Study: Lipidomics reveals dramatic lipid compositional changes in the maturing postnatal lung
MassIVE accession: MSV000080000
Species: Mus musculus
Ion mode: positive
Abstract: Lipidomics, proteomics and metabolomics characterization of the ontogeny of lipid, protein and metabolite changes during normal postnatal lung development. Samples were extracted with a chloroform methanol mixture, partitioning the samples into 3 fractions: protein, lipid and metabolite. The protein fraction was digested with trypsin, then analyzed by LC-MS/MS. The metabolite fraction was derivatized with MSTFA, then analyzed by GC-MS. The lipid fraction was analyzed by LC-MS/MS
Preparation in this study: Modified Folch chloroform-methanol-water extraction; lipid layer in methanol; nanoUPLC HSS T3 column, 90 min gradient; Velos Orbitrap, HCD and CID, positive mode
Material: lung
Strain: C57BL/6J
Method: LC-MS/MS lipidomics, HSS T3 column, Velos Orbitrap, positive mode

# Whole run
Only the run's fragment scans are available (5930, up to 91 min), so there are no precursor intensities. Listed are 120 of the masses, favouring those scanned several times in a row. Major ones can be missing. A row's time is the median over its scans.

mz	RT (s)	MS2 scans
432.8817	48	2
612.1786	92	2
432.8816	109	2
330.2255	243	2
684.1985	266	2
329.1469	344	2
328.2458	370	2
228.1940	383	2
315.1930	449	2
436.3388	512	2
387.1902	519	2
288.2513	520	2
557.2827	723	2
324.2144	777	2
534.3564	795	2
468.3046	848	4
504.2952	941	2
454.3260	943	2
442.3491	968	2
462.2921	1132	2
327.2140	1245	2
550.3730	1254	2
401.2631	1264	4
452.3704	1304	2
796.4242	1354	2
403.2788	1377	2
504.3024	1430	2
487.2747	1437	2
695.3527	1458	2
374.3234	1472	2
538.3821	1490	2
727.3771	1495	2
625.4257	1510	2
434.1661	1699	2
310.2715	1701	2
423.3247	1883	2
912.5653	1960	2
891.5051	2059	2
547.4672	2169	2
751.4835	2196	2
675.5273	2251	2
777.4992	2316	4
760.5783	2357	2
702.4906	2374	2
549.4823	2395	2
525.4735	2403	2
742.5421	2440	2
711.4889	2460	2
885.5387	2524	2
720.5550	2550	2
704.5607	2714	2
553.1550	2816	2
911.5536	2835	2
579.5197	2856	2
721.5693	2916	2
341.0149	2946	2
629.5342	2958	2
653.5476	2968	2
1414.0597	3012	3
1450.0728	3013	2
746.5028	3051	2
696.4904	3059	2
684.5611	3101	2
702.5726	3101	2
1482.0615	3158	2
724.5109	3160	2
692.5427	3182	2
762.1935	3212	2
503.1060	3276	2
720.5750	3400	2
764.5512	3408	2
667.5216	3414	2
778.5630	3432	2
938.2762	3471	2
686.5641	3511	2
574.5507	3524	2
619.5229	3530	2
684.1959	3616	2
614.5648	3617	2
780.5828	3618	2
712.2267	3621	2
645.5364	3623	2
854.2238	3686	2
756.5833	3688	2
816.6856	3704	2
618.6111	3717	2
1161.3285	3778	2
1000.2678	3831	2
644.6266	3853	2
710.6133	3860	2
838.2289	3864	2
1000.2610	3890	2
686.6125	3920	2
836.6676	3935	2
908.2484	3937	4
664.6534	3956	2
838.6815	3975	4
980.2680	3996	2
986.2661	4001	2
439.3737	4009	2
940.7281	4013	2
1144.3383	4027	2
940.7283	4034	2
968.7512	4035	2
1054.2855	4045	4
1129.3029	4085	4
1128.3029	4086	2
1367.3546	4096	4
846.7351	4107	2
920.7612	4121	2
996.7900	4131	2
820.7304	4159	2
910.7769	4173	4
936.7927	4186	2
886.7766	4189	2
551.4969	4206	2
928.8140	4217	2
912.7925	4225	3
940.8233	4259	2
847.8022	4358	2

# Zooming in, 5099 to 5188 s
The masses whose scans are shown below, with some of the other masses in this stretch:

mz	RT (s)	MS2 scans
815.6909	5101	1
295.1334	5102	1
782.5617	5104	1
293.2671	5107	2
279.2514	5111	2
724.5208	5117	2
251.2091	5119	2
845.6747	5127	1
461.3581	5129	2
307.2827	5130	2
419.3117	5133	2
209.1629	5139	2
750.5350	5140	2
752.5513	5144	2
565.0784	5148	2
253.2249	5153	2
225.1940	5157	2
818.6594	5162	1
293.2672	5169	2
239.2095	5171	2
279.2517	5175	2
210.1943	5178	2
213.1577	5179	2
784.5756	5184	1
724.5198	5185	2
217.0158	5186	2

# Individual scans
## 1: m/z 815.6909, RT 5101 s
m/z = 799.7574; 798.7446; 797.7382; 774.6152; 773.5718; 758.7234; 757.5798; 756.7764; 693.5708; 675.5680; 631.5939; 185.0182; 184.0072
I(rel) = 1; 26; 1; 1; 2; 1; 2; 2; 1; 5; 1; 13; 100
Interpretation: Best ion formula, uncertain: C47H96N2O6P+. This ion alone may not settle the call.

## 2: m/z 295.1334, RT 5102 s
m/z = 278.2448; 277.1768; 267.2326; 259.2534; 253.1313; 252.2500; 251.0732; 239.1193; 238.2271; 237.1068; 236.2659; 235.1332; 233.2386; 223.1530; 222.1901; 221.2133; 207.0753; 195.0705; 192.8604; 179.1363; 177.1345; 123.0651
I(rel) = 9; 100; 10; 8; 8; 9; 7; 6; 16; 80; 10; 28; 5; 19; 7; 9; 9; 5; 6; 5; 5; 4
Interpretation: Likely siloxane background ion. This scan alone may not settle the call. Estimated probability 0.93.

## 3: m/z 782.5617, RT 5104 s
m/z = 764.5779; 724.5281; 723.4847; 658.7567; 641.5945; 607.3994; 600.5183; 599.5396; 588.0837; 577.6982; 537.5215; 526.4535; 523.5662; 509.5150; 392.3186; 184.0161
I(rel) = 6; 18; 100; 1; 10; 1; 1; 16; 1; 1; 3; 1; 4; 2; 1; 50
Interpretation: Best ion formula, uncertain: C44H81NO8P+. This scan alone may not settle the call.

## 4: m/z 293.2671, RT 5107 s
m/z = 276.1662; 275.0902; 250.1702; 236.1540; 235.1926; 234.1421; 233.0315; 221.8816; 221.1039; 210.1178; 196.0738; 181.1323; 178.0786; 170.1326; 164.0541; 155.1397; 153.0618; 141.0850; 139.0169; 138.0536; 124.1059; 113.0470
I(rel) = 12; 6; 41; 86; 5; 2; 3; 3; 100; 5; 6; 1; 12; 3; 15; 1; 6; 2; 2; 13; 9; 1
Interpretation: The ion is C17H33N4+. This scan alone may not settle the call. Some main peaks are unassigned, so the spectrum may be mixed.

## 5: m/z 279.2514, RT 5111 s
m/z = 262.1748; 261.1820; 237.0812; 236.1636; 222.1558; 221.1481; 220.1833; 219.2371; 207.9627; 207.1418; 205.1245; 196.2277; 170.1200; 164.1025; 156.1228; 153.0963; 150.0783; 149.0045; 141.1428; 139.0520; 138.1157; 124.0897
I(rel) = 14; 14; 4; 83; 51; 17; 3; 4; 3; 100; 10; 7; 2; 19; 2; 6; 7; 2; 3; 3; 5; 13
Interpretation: Best ion formula, uncertain: C16H31N4+. This scan alone may not settle the call. Some main peaks are unassigned, so the spectrum may be mixed.

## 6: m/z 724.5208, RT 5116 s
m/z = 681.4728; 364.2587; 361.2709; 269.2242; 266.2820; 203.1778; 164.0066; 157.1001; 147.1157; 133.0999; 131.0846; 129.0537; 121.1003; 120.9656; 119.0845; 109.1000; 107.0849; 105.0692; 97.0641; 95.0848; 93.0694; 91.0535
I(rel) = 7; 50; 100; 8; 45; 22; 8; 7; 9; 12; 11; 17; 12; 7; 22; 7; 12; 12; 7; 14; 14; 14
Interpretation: The ion is C41H75NO7P+. Estimated probability 1.00.
Peak assignments:
- 91.0535 C7H7+
- 93.0694 C7H9+
- 95.0848 C7H11+
- 97.0641 C6H9O+
- 105.0692 C8H9+
- 107.0849 C8H11+
- 109.1000 C8H13+
- 119.0845 C9H11+
- 121.1003 C9H13+
- 129.0537 C6H9O3+
- 131.0846 C10H11+
- 133.0999 C10H13+
- 147.1157 C11H15+
- 157.1001 C12H13+
- 203.1778 C15H23+
- 266.2820 C18H36N+
- 269.2242 C20H29+
- 361.2709 C23H37O3+
- 364.2587 C18H39NO4P+

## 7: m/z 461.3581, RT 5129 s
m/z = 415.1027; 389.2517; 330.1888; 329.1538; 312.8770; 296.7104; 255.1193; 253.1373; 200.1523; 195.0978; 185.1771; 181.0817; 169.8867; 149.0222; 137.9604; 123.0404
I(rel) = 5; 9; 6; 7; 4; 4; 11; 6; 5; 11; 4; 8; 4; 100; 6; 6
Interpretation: Likely formula C29H48O4 ([M+H]+, ion C29H49O4+). Estimated probability 0.78.
Structure candidates for C29H48O4 [M+H]+, most likely first:
- 1-O-decyl 2-O-undecyl benzene-1,2-dicarboxylate, CCCCCCCCCCCOC(=O)c1ccccc1C(=O)OCCCCCCCCCC 0.20
- 2-henicosoxycarbonylbenzoic acid, CCCCCCCCCCCCCCCCCCCCCOC(=O)c1ccccc1C(=O)O 0.07
- other 0.73
Peak assignments:
- 149.0222 C8H5O3+

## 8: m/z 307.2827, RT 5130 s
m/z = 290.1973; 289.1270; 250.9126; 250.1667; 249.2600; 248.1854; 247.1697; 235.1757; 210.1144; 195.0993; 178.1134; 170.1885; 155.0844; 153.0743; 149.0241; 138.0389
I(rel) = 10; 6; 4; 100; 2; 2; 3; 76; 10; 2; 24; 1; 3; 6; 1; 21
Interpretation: The ion is C18H35N4+. This scan alone may not settle the call. Some main peaks are unassigned, so the spectrum may be mixed.

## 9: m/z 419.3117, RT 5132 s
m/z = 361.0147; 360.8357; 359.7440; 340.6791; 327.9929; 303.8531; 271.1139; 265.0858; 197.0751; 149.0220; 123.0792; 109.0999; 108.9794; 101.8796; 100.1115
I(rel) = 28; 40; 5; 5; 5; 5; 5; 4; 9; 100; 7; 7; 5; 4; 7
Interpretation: [M+H]+ of C26H42O4; a weak lead is Diisononyl phthalate, CC(C)CCCCCCOC(=O)c1ccccc1C(=O)OCCCCCCC(C)C or something close to it. Estimated probability 0.54.
Structure candidates for C26H42O4 [M+H]+, most likely first:
- Diisononyl phthalate, CC(C)CCCCCCOC(=O)c1ccccc1C(=O)OCCCCCCC(C)C 0.24
- other 0.76
Peak assignments:
- 109.0999 C8H13+
- 123.0792 C8H11O+
- 149.0220 C8H5O3+

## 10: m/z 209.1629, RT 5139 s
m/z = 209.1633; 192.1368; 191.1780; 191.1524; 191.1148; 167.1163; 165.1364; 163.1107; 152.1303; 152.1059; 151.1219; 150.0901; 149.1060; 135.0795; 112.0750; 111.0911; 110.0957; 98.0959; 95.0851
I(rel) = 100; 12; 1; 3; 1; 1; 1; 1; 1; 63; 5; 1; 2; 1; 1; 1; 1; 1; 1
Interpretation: Likely formula C12H20N2O ([M+H]+, ion C12H21N2O+). Estimated probability 0.88.
Peak assignments:
- 151.1219 C9H15N2+ loss of C3H6O
- 152.1059 C9H14NO+ loss of C3H7N
- 191.1524 C12H19N2+ loss of H2O
- 192.1368 C12H18NO+ loss of NH3
- 209.1633 C12H21N2O+ precursor

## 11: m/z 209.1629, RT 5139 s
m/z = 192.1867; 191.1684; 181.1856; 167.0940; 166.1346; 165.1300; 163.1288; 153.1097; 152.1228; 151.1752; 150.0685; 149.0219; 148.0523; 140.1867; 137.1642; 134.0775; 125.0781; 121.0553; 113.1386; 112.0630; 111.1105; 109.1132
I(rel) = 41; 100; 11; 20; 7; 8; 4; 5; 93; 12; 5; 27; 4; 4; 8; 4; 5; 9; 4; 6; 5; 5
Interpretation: The ion is C12H21N2O+. This scan alone may not settle the call. Some main peaks are unassigned, so the spectrum may be mixed.

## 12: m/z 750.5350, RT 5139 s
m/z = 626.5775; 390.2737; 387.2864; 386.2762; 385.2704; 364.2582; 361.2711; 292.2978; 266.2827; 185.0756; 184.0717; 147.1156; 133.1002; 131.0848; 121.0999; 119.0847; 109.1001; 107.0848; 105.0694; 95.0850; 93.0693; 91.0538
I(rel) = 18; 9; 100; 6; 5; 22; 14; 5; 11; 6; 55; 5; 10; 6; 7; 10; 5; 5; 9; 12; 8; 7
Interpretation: The ion is C43H77NO7P+. Estimated probability 1.00. Class: Glycerophospholipids.
Peak assignments:
- 91.0538 C7H7+
- 93.0693 C7H9+
- 95.0850 C7H11+
- 105.0694 C8H9+
- 107.0848 C8H11+
- 109.1001 C8H13+
- 119.0847 C9H11+
- 121.0999 C9H13+
- 131.0848 C10H11+
- 133.1002 C10H13+
- 147.1156 C11H15+
- 184.0717 C5H15NO4P+
- 266.2827 C18H36N+
- 292.2978 C20H38N+
- 361.2711 C23H37O3+
- 364.2582 C18H39NO4P+
- 387.2864 C25H39O3+
- 390.2737 C20H41NO4P+

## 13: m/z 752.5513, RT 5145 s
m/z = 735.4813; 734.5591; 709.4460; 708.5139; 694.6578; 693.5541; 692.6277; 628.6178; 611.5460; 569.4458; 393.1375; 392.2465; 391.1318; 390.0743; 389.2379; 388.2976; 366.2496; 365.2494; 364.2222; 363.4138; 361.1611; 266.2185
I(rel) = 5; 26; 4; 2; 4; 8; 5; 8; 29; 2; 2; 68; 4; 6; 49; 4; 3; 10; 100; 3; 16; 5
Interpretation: A weak lead: PE 38:3, C43H80NO8P, [M+H-H2O]+. Estimated probability 0.59.
Peak assignments:
- 364.2222 C17H35NO5P+
- 388.2976 C28H38N+
- 611.5460 C38H76O3P+
- 693.5541 C42H78O5P+ loss of CHNO2

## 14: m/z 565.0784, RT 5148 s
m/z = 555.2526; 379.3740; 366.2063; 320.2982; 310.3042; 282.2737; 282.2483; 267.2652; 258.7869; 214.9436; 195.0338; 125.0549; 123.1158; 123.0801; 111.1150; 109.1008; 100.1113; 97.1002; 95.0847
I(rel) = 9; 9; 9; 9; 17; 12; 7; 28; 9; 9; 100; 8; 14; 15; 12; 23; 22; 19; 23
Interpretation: Low-mass fragments fit 123.1158 C9H15+, 123.0801 C8H11O+, 109.1008 C8H13+, 100.1113 C6H14N+, 97.1002 C7H13+, 95.0847 C7H11+. Tentative formulas, best first: C16H27N2O16P2+ 0.12. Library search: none.

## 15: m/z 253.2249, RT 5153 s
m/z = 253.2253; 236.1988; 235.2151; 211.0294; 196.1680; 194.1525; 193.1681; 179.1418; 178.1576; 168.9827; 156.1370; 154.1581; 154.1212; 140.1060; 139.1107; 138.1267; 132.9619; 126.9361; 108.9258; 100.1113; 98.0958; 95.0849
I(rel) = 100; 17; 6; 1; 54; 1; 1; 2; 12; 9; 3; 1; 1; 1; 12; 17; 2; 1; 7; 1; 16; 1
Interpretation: The ion is C15H29N2O+. Estimated probability 0.99.
Peak assignments:
- 98.0958 C6H12N+
- 138.1267 C9H16N+
- 139.1107 C9H15O+
- 156.1370 C9H18NO+ loss of C6H11N
- 178.1576 C12H20N+ loss of C3H9NO
- 179.1418 C12H19O+ loss of C3H10N2
- 196.1680 C12H22NO+ loss of C3H7N
- 235.2151 C15H27N2+ loss of H2O
- 236.1988 C15H26NO+ loss of NH3
- 253.2253 C15H29N2O+ precursor

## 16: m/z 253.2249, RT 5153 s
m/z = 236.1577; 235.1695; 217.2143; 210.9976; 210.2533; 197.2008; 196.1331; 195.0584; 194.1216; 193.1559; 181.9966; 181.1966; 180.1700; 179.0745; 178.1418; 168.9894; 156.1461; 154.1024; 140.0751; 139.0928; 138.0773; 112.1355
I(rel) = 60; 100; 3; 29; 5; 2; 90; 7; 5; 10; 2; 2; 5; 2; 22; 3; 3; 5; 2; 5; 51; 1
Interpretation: The ion is C15H29N2O+. This scan alone may not settle the call. Some main peaks are unassigned, so the spectrum may be mixed.

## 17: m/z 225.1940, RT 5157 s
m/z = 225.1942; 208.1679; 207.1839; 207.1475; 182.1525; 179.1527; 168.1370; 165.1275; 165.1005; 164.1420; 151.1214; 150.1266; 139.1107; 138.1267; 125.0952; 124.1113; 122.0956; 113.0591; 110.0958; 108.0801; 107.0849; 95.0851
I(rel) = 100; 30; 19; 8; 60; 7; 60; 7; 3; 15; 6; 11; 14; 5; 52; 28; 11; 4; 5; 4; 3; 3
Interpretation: Likely formula C13H24N2O ([M+H]+, ion C13H25N2O+). Estimated probability 0.79.
Peak assignments:
- 95.0851 C7H11+
- 107.0849 C8H11+
- 108.0801 C7H10N+
- 110.0958 C7H12N+
- 122.0956 C8H12N+
- 124.1113 C8H14N+
- 125.0952 C8H13O+
- 138.1267 C9H16N+ loss of C4H9NO
- 139.1107 C9H15O+ loss of C4H10N2
- 150.1266 C10H16N+ loss of C3H9NO
- 151.1214 C9H15N2+ loss of C4H10O
- 164.1420 C11H18N+ loss of C2H7NO
- 168.1370 C10H18NO+ loss of C3H7N
- 179.1527 C11H19N2+ loss of C2H6O
- 182.1525 C11H20NO+ loss of C2H5N
- 207.1839 C13H23N2+ loss of H2O
- 208.1679 C13H22NO+ loss of NH3
- 225.1942 C13H25N2O+ precursor

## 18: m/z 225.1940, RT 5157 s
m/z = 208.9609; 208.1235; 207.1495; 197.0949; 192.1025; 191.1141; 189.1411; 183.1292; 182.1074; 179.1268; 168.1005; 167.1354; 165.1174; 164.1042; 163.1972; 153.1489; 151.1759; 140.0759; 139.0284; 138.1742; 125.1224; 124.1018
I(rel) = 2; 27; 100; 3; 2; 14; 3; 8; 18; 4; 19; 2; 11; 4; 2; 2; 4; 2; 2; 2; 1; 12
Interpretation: The ion is C13H25N2O+. This scan alone may not settle the call. Some main peaks are unassigned, so the spectrum may be mixed.

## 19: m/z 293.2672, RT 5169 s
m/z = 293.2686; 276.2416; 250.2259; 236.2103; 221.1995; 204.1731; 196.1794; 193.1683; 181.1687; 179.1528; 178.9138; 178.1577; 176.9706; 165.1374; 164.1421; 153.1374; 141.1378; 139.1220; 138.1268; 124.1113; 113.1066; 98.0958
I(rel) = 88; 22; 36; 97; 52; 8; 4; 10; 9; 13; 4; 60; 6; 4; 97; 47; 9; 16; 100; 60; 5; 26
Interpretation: Likely formula C17H32N4 ([M+H]+, ion C17H33N4+). Estimated probability 0.95.
Peak assignments:
- 98.0958 C6H12N+
- 113.1066 C6H13N2+
- 124.1113 C8H14N+
- 138.1268 C9H16N+
- 139.1220 C8H15N2+
- 141.1378 C8H17N2+
- 153.1374 C9H17N2+
- 164.1421 C11H18N+
- 165.1374 C10H17N2+
- 178.1577 C12H20N+
- 179.1528 C11H19N2+
- 181.1687 C11H21N2+
- 193.1683 C12H21N2+
- 196.1794 C11H22N3+ loss of C6H11N
- 204.1731 C14H22N+ loss of C3H11N3
- 221.1995 C14H25N2+ loss of C3H8N2
- 236.2103 C14H26N3+ loss of C3H7N
- 250.2259 C15H28N3+ loss of C2H5N
- 276.2416 C17H30N3+ loss of NH3
- 293.2686 C17H33N4+ precursor

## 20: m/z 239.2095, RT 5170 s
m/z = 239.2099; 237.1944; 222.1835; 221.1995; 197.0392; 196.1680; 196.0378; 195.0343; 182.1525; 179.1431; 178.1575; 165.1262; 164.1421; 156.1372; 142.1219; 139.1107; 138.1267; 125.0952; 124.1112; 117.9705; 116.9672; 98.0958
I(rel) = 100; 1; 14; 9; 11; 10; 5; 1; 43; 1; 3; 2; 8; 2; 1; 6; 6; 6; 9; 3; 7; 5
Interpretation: Likely formula C14H26N2O ([M+H]+, ion C14H27N2O+). Estimated probability 0.72.
Peak assignments:
- 98.0958 C6H12N+
- 124.1112 C8H14N+
- 125.0952 C8H13O+
- 138.1267 C9H16N+
- 139.1107 C9H15O+
- 156.1372 C9H18NO+ loss of C5H9N
- 164.1421 C11H18N+ loss of C3H9NO
- 165.1262 C11H17O+ loss of C3H10N2
- 178.1575 C12H20N+ loss of C2H7NO
- 182.1525 C11H20NO+ loss of C3H7N
- 196.1680 C12H22NO+ loss of C2H5N
- 221.1995 C14H25N2+ loss of H2O
- 222.1835 C14H24NO+ loss of NH3
- 239.2099 C14H27N2O+ precursor

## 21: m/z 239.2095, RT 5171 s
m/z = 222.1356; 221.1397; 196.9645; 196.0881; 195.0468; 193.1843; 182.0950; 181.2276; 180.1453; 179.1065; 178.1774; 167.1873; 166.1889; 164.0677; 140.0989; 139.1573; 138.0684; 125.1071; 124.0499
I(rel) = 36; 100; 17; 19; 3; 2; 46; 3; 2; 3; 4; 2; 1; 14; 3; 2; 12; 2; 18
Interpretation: The ion is C14H27N2O+. This scan alone may not settle the call. Some main peaks are unassigned, so the spectrum may be mixed.

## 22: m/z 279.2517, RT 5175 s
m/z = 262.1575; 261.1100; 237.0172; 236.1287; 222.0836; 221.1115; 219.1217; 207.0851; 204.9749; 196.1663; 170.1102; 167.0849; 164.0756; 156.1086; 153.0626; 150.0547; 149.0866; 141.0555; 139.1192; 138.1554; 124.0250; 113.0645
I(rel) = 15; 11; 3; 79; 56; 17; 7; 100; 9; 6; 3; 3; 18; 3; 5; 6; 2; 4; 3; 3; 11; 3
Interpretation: Best ion formula, uncertain: C16H31N4+. This scan alone may not settle the call. Some main peaks are unassigned, so the spectrum may be mixed.

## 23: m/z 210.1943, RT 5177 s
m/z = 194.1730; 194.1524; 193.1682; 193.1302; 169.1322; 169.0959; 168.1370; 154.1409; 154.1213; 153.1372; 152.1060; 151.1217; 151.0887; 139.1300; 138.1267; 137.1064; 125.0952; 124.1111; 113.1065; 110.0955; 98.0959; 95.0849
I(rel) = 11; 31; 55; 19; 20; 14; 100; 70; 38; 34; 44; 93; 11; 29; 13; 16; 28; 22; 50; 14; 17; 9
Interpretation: The ion is C12H24N3+. This scan alone may not settle the call. Some main peaks are unassigned, so the spectrum may be mixed.

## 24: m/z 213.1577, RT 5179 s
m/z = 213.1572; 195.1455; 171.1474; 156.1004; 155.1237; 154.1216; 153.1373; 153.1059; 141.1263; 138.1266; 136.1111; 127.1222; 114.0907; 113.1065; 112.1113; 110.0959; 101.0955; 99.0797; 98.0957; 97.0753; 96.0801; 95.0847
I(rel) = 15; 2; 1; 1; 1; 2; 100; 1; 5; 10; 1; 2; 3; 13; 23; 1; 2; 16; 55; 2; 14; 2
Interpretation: The ion is C11H21N2O2+. Estimated probability 0.99.
Peak assignments:
- 96.0801 C6H10N+
- 98.0957 C6H12N+
- 99.0797 C6H11O+
- 112.1113 C7H14N+
- 113.1065 C6H13N2+
- 138.1266 C9H16N+ loss of C2H5NO2
- 141.1263 C9H17O+ loss of C2H4N2O
- 153.1373 C9H17N2+ loss of C2H4O2
- 213.1572 C11H21N2O2+ precursor

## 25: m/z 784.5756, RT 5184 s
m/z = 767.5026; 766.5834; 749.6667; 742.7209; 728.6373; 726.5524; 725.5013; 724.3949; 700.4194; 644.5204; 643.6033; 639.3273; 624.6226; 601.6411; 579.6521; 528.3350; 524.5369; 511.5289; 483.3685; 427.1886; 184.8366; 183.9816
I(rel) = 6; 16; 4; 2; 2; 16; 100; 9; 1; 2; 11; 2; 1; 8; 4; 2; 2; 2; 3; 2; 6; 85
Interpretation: Best ion formula, uncertain: C42H84NNaO8P+. Estimated probability 0.59.
Peak assignments:
- 725.5013 C39H75NaO8P+ loss of C3H9N
- 726.5524 C42H79O7P+•

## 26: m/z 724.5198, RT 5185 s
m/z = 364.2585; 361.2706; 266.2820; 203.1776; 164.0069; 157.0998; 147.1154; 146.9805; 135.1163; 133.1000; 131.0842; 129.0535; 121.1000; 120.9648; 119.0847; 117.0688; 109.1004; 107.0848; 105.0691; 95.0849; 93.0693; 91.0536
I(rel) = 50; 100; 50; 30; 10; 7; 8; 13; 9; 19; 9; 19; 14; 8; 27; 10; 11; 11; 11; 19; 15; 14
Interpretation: The ion is C41H75NO7P+. Estimated probability 1.00. Class: Glycerophospholipids.
Peak assignments:
- 91.0536 C7H7+
- 93.0693 C7H9+
- 95.0849 C7H11+
- 105.0691 C8H9+
- 107.0848 C8H11+
- 109.1004 C8H13+
- 117.0688 C9H9+
- 119.0847 C9H11+
- 121.1000 C9H13+
- 129.0535 C6H9O3+
- 131.0842 C10H11+
- 133.1000 C10H13+
- 135.1163 C10H15+
- 147.1154 C11H15+
- 157.0998 C12H13+
- 203.1776 C15H23+
- 266.2820 C18H36N+
- 361.2706 C23H37O3+
- 364.2585 C18H39NO4P+

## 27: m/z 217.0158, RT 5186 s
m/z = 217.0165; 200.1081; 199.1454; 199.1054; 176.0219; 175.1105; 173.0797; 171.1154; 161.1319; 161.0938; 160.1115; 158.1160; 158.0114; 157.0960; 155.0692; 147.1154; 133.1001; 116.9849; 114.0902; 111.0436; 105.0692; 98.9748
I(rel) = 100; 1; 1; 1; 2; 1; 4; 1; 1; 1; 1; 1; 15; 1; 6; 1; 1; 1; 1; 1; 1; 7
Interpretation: Low-mass fragments fit 111.0436 C6H7O2+. No formula scored well. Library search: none.

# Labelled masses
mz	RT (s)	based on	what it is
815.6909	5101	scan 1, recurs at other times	tentatively C47H96N2O6P+ (perhaps background, or a peak's tail)
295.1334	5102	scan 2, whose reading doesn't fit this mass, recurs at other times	unassigned (perhaps background, or a peak's tail)
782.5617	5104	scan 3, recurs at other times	tentatively C44H81NO8P+ (perhaps background, or a peak's tail)
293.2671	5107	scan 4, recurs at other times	probably C17H33N4+ (the spectrum may be mixed) (perhaps background, or a peak's tail)
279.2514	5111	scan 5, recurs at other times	tentatively C16H31N4+ (the spectrum may be mixed) (perhaps background, or a peak's tail)
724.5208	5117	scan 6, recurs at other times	C41H75NO7P+ (perhaps background, or a peak's tail)
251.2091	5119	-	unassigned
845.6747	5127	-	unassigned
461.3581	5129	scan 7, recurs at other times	probably C29H48O4 [M+H]+ (perhaps background, or a peak's tail)
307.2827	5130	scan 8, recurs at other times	probably C18H35N4+ (the spectrum may be mixed) (perhaps background, or a peak's tail)
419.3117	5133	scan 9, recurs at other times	tentatively Diisononyl phthalate or an isomer, C26H42O4 [M+H]+, usually a lab contaminant (perhaps background, or a peak's tail)
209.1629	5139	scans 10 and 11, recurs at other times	probably C12H20N2O [M+H]+ (perhaps background, or a peak's tail)
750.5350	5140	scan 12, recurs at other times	C43H77NO7P+ (perhaps background, or a peak's tail)
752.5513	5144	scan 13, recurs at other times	tentatively PE 38:3, C43H80NO8P [M+H-H2O]+ (perhaps background, or a peak's tail)
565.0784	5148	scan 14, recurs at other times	unassigned (perhaps background, or a peak's tail)
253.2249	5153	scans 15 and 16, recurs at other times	C15H29N2O+ (perhaps background, or a peak's tail)
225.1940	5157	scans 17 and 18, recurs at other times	probably C13H24N2O [M+H]+ (perhaps background, or a peak's tail)
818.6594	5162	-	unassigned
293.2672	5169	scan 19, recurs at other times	probably C17H32N4 [M+H]+ (perhaps background, or a peak's tail)
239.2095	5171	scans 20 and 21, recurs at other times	probably C14H26N2O [M+H]+ (perhaps background, or a peak's tail)
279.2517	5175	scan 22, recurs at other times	tentatively C16H31N4+ (the spectrum may be mixed) (perhaps background, or a peak's tail)
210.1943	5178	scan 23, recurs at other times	probably C12H24N3+ (the spectrum may be mixed) (perhaps background, or a peak's tail)
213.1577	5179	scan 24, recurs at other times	C11H21N2O2+ (perhaps background, or a peak's tail)
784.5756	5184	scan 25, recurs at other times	tentatively C42H84NNaO8P+ (perhaps background, or a peak's tail)
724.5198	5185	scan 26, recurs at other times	C41H75NO7P+ (perhaps background, or a peak's tail)
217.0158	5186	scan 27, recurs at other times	unassigned (perhaps background, or a peak's tail)